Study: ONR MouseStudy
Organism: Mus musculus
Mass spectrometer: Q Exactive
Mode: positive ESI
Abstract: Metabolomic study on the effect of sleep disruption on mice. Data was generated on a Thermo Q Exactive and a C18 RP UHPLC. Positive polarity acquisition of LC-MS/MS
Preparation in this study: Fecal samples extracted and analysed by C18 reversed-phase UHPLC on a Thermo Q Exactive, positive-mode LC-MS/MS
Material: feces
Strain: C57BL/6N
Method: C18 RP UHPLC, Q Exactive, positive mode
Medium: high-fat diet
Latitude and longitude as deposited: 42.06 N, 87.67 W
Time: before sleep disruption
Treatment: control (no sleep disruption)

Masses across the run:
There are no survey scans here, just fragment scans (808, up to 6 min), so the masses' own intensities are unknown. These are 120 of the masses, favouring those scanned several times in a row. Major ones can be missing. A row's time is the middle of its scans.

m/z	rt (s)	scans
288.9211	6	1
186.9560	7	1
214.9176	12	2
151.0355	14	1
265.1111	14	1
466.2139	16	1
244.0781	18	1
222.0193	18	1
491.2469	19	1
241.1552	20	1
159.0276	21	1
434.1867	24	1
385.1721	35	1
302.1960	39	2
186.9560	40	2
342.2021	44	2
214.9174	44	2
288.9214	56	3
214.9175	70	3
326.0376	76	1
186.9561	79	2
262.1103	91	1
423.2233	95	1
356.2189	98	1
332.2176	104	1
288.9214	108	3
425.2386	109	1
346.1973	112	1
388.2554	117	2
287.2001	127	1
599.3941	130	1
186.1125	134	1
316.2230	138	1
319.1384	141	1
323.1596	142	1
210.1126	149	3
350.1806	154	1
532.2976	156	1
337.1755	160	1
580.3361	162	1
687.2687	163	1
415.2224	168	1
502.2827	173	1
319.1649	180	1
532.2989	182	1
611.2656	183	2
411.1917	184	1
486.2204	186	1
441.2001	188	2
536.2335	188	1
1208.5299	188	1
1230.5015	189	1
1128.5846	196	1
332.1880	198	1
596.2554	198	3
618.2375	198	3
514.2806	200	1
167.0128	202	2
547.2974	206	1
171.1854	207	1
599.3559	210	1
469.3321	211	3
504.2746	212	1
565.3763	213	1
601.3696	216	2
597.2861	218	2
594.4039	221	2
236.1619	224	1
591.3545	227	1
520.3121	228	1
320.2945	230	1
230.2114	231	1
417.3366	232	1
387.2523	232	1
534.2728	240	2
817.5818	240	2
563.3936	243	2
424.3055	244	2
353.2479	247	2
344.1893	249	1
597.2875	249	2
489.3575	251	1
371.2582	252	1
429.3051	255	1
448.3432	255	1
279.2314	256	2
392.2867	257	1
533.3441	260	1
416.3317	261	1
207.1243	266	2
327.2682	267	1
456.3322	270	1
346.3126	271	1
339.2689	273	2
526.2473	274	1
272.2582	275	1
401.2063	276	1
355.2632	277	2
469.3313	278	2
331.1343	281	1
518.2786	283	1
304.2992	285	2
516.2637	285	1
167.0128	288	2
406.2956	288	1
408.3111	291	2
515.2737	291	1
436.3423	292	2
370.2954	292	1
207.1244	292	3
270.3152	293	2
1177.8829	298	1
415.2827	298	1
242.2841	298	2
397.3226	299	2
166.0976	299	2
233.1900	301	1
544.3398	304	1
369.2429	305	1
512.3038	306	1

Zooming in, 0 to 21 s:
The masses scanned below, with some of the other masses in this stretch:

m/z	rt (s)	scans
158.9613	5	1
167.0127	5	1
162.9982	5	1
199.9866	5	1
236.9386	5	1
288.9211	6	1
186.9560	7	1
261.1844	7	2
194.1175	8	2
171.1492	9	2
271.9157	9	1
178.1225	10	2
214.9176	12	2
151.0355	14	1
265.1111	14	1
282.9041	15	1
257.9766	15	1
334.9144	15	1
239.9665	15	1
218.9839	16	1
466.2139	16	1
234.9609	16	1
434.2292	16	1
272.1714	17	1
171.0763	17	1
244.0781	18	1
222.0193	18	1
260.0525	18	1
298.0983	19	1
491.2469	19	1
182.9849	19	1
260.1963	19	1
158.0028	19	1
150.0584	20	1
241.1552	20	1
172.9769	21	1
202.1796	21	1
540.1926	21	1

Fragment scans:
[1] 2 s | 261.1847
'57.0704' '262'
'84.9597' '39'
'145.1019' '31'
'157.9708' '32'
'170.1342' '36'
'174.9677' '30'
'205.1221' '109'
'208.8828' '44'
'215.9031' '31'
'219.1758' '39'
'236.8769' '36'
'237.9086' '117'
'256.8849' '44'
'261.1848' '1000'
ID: Ion formula probably C17H25O2+.

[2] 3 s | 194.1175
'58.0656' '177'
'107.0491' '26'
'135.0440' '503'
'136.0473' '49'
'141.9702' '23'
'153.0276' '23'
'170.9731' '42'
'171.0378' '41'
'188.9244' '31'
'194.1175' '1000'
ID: Ion formula probably C11H16NO2+. The call may need more than this one scan. (p = 0.77).
Possible structures for C11H15NO2 [M+H]+ (probability):
  Butyl 4-aminobenzoate, CCCCOC(=O)c1ccc(N)cc1: 21%
  pentyl pyridine-4-carboxylate, CCCCCOC(=O)c1ccncc1: 5%
  not listed: 74%
Peak formulas, by exact mass:
  194.1175 precursor
  135.0440 C8H7O2+ loss of C3H9N
  107.0491 C7H7O+ loss of C4H9NO
  58.0656 C3H8N+ loss of C8H8O2

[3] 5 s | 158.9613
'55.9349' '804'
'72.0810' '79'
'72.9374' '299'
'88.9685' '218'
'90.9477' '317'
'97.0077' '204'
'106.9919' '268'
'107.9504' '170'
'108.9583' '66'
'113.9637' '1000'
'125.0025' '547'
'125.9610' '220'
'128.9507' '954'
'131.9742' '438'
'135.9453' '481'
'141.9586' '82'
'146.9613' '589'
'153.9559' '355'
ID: Reads as salt cluster ion. (p = 0.80)

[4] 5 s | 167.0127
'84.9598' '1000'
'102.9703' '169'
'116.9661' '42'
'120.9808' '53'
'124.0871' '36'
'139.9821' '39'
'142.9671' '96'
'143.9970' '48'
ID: Likely calcium adduct ion: CaC5H7N2O2+. (p = 0.86)

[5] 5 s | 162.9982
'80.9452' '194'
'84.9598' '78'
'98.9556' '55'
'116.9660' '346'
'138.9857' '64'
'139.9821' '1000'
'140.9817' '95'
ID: Reads as inorganic or metal-containing ion. (p = 0.80)

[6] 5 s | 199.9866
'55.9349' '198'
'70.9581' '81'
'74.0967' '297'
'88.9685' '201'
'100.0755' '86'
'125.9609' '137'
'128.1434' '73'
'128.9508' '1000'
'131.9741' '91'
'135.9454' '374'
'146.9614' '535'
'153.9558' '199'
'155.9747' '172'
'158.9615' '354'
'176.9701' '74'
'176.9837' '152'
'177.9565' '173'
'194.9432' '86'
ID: Reads as inorganic or metal-containing ion. (p = 0.80)

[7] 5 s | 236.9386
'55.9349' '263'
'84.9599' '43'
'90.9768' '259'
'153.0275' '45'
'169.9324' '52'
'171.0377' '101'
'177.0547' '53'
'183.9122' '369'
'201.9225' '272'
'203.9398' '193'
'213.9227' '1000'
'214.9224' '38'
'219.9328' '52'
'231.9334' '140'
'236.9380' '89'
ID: Reads as inorganic or metal-containing ion. (p = 0.80)

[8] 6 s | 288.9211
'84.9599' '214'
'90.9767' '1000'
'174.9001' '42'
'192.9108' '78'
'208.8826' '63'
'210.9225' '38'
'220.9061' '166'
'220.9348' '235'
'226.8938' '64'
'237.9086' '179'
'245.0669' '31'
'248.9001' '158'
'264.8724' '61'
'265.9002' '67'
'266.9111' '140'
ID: Reads as inorganic or metal-containing ion. (p = 0.80)

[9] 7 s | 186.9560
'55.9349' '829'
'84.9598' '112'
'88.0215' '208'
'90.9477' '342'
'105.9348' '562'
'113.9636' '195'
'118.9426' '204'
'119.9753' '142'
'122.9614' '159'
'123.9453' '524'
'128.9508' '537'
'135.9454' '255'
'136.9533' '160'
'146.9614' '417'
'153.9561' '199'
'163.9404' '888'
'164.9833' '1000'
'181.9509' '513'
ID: Reads as inorganic or metal-containing ion. (p = 0.80)

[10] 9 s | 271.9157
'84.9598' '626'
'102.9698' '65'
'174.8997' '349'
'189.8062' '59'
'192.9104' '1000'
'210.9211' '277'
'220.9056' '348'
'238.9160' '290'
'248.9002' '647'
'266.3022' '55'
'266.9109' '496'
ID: Reads as inorganic or metal-containing ion. (p = 0.80)

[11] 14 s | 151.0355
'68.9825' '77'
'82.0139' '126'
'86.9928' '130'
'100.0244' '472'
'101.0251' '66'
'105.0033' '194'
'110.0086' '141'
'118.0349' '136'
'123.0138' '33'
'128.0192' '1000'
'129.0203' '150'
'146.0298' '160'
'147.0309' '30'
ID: Likely magnesium adduct ion: MgC5H7N2O2+. (p = 0.79)

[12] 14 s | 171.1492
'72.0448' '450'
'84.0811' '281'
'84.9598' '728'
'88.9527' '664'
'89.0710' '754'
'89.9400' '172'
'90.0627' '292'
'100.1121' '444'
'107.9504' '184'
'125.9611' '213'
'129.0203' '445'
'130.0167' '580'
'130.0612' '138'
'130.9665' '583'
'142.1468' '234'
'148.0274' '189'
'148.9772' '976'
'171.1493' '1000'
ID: Ion formula probably C9H19N2O+. Much of the strong signal is not assigned to this ion.

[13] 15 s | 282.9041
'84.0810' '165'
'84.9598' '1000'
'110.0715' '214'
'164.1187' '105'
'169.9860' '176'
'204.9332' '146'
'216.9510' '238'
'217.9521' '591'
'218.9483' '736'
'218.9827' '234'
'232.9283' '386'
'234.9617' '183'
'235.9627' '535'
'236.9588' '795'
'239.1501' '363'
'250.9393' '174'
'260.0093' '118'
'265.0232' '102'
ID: Reads as inorganic or metal-containing ion. (p = 0.80)

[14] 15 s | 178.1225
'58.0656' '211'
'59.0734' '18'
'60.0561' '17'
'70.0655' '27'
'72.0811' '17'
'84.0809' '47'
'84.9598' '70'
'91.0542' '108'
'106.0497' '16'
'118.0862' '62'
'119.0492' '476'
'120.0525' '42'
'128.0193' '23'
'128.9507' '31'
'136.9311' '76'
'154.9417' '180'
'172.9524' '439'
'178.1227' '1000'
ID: The ion is C11H16NO+.

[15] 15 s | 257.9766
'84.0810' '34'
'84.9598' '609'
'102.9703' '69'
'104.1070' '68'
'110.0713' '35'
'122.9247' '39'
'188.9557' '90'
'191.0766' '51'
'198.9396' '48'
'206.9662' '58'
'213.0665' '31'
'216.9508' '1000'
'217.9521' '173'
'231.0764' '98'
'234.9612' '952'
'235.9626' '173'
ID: Reads as inorganic or metal-containing ion. (p = 0.80)

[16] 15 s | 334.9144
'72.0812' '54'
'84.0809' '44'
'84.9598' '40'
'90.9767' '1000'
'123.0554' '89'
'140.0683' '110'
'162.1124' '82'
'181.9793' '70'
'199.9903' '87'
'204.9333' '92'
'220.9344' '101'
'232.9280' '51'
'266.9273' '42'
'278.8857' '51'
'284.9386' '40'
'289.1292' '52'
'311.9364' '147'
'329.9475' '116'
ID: Fragments with one fitting formula: 123.0554 C6H7N2O+, 72.0812 C4H10N+.

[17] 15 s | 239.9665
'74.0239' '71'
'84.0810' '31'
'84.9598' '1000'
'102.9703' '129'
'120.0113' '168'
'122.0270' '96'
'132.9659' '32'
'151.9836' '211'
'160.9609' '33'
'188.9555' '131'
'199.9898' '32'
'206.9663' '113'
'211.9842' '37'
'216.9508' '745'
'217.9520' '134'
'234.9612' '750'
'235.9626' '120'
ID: Reads as inorganic or metal-containing ion. (p = 0.80)

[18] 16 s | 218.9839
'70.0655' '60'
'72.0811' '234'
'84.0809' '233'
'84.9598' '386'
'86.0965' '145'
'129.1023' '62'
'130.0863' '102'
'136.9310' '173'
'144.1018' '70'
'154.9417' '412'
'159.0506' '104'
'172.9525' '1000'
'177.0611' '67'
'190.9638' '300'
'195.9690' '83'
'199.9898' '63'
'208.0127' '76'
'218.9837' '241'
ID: Ion formula probably C7H4N2NaO3S+. The call may need more than this one scan.

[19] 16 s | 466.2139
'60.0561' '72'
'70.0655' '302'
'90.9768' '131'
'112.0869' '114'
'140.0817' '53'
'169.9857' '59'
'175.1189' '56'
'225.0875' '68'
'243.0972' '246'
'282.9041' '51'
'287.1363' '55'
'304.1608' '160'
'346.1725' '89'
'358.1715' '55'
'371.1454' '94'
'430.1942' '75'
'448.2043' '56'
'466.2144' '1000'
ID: Likely formula C17H31N5O10 ([M+H]+, ion C17H32N5O10+). (p = 0.86). Class: Carboxylic acids and derivatives.
Possible structures for C17H31N5O10 [M+H]+ (probability):
  N=C(N)NCCCC(NCC(=O)C(O)C(O)C(O)CO)C(=O)NC(CCC(=O)O)C(=O)O (in silico): 10%
  NC(N)=NCCCC(NCC1(O)OCC(O)C(O)C1O)C(=O)NC(CCC(=O)O)C(=O)O (in silico): 7%
  not listed: 83%
Peak formulas, by exact mass:
  466.2144 precursor
  448.2043 C17H30N5O9+ loss of H2O
  430.1942 C17H28N5O8+ loss of 2 H2O
  371.1454 C16H23N2O8+
  304.1608 C11H22N5O5+ loss of C6H10O5
  243.0972 C10H15N2O5+
  225.0875 C10H13N2O4+
  175.1189 C6H15N4O2+
  140.0817 C6H10N3O+
  112.0869 C5H10N3+
  70.0655 C4H8N+

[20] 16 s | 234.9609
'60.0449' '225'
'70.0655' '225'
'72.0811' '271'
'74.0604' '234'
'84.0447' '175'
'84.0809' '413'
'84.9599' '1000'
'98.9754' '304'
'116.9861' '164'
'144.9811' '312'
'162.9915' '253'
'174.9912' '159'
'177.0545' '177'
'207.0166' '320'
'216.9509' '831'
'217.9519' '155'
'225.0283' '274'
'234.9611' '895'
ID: Likely calcium adduct ion: CaC8H5NO3S+. (p = 0.59)

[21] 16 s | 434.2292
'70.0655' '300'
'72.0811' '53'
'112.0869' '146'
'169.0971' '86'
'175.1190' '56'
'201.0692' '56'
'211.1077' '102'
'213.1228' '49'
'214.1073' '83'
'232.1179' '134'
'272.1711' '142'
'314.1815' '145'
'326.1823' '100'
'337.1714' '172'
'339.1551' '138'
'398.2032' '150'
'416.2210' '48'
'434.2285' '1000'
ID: Fragments with one fitting formula: 112.0869 C5H10N3+, 72.0811 C4H10N+, 70.0655 C4H8N+. Commonly read as 70.0655 (proline immonium), though other structures fit.

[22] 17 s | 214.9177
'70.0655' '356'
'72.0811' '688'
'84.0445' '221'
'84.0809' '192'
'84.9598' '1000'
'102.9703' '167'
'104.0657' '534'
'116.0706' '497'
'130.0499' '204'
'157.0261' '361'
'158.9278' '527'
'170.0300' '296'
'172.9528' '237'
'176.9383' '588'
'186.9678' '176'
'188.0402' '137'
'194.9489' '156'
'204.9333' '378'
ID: Reads as inorganic or metal-containing ion. This scan alone may not settle the call. (p = 0.78)

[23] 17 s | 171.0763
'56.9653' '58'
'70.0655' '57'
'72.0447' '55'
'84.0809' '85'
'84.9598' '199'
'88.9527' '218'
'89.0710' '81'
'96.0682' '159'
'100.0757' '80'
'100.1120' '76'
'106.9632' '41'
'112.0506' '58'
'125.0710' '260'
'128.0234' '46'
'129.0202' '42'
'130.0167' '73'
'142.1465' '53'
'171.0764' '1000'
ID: Ion formula probably C7H11N2O3+. The call may need more than this one scan.

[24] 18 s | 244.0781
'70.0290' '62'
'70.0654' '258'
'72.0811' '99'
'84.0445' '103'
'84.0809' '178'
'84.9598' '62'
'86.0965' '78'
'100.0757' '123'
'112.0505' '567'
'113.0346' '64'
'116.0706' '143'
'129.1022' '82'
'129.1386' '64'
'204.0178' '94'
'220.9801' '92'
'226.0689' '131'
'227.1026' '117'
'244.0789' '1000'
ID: Likely formula C8H15NO6 ([M+Na]+, ion C8H15NNaO6+). (p = 0.82). Class: Organooxygen compounds.
Possible structures for C8H15NO6 [M+Na]+ (probability):
  N-acetylglucosamine, CC(=O)NC1C(O)OC(CO)C(O)C1O: 25%
  CN(C=O)C1C(O)OC(CO)C(O)C1O: 14%
  N-Acetyl-D-Mannosamine, CC(=O)NC(C=O)C(O)C(O)C(O)CO: 9%
  not listed: 52%
Peak formulas, by exact mass:
  244.0789 precursor
  226.0689 C8H13NNaO5+ loss of H2O
  116.0706 C5H10NO2+ loss of C3H5NaO4
  100.0757 C5H10NO+ loss of C3H5NaO5
  86.0965 C5H12N+ loss of C3H3NaO6
  84.0809 C5H10N+ loss of C3H5NaO6
  84.0445 C4H6NO+ loss of C4H9NaO5
  72.0811 C4H10N+ loss of C4H5NaO6
  70.0654 C4H8N+ loss of C4H7NaO6
  70.0290 C3H4NO+ loss of C5H11NaO5

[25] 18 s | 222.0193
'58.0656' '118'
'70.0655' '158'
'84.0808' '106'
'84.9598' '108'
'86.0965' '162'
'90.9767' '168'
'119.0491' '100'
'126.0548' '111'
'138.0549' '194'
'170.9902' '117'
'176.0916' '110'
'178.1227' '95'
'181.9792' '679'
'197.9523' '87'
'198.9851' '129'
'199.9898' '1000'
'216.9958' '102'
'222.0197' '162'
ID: Fragments with one fitting formula: 70.0655 C4H8N+, 58.0656 C3H8N+. Commonly read as 70.0655 (proline immonium), though other structures fit.

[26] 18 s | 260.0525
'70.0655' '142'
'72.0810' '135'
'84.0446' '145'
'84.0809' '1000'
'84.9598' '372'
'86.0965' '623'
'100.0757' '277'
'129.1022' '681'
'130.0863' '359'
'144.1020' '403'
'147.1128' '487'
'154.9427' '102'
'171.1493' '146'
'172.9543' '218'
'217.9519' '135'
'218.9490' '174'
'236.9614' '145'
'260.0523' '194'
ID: Comes out with scan 24, and the two masses fit one molecule, C8H15NO6, as [M+Na]+ there and [M+K]+ here. Going by this scan only: Ion formula probably C6H15NO8P+. The call may need more than this one scan.

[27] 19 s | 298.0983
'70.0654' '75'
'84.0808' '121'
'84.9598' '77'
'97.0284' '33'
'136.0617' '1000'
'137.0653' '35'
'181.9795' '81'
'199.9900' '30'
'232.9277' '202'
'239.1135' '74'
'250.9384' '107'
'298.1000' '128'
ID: Fragments with one fitting formula: 84.0808 C5H10N+, 70.0654 C4H8N+.

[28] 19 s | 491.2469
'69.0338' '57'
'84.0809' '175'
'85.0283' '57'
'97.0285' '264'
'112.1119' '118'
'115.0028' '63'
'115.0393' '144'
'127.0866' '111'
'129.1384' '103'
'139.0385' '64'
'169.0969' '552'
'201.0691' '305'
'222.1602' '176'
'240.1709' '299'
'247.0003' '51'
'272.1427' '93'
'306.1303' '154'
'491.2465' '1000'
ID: Fragments with one fitting formula: 129.1384 C7H17N2+, 127.0866 C6H11N2O+, 115.0393 C5H7O3+, 115.0028 C4H3O4+, 112.1119 C7H14N+, 97.0285 C5H5O2+, 85.0283 C4H5O2+, 84.0809 C5H10N+, 69.0338 C4H5O+. Commonly read as 84.0809 (lysine or pipecolate immonium), though other structures fit.

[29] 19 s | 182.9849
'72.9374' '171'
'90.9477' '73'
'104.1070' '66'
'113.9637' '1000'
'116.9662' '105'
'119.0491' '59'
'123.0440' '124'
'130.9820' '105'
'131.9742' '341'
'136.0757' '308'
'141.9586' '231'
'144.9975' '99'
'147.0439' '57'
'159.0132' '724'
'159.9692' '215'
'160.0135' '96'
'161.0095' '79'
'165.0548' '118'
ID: Likely iron adduct ion: FeC5H7N2O2+. (p = 0.93)

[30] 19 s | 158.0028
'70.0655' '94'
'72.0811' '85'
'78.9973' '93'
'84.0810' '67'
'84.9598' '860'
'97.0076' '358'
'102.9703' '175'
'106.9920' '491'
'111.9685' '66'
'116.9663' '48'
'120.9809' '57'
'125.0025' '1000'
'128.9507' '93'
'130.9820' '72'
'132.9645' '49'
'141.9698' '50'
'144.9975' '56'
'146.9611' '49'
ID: Likely calcium adduct ion: CaC6H4N3+. (p = 0.67)

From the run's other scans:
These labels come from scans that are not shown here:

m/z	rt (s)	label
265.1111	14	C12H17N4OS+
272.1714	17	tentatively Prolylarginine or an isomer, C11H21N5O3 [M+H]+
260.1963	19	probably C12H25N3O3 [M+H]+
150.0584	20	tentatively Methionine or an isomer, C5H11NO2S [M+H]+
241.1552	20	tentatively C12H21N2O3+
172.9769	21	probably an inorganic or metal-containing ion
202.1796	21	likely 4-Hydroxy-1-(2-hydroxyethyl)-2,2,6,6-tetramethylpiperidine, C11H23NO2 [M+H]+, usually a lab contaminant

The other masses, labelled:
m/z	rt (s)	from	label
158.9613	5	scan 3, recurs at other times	probably a salt cluster ion (perhaps background, or a peak's tail)
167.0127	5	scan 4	probably a calcium adduct ion
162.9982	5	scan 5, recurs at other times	probably an inorganic or metal-containing ion (perhaps background, or a peak's tail)
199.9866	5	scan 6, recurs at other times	probably an inorganic or metal-containing ion (perhaps background, or a peak's tail)
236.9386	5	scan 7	probably an inorganic or metal-containing ion
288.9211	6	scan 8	probably an inorganic or metal-containing ion
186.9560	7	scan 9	probably an inorganic or metal-containing ion
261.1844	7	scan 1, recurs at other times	tentatively C17H25O2+ (perhaps background, or a peak's tail)
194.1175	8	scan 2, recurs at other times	tentatively C11H16NO2+ (perhaps background, or a peak's tail)
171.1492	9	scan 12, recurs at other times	tentatively C9H19N2O+ (the spectrum may be mixed) (perhaps background, or a peak's tail)
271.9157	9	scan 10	probably an inorganic or metal-containing ion
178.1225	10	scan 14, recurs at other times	probably C11H16NO+ (perhaps background, or a peak's tail)
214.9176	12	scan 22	probably an inorganic or metal-containing ion
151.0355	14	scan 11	probably a magnesium adduct ion
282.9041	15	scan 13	probably an inorganic or metal-containing ion
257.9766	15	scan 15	probably an inorganic or metal-containing ion
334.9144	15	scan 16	no label
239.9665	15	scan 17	probably an inorganic or metal-containing ion
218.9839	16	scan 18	tentatively C7H4N2NaO3S+
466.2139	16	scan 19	probably C17H31N5O10 [M+H]+
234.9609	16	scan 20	probably a calcium adduct ion
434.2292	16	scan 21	no label
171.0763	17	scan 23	tentatively C7H11N2O3+
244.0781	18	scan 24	probably C8H15NO6 [M+Na]+
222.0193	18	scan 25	no label
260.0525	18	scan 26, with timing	tentatively C6H15NO8P+, though it may just be [M+K]+ of the molecule that gives 244.0781 (C8H15NO6)
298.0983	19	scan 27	no label
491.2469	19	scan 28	no label
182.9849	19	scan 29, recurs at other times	probably an iron adduct ion (perhaps background, or a peak's tail)
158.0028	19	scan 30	probably a calcium adduct ion
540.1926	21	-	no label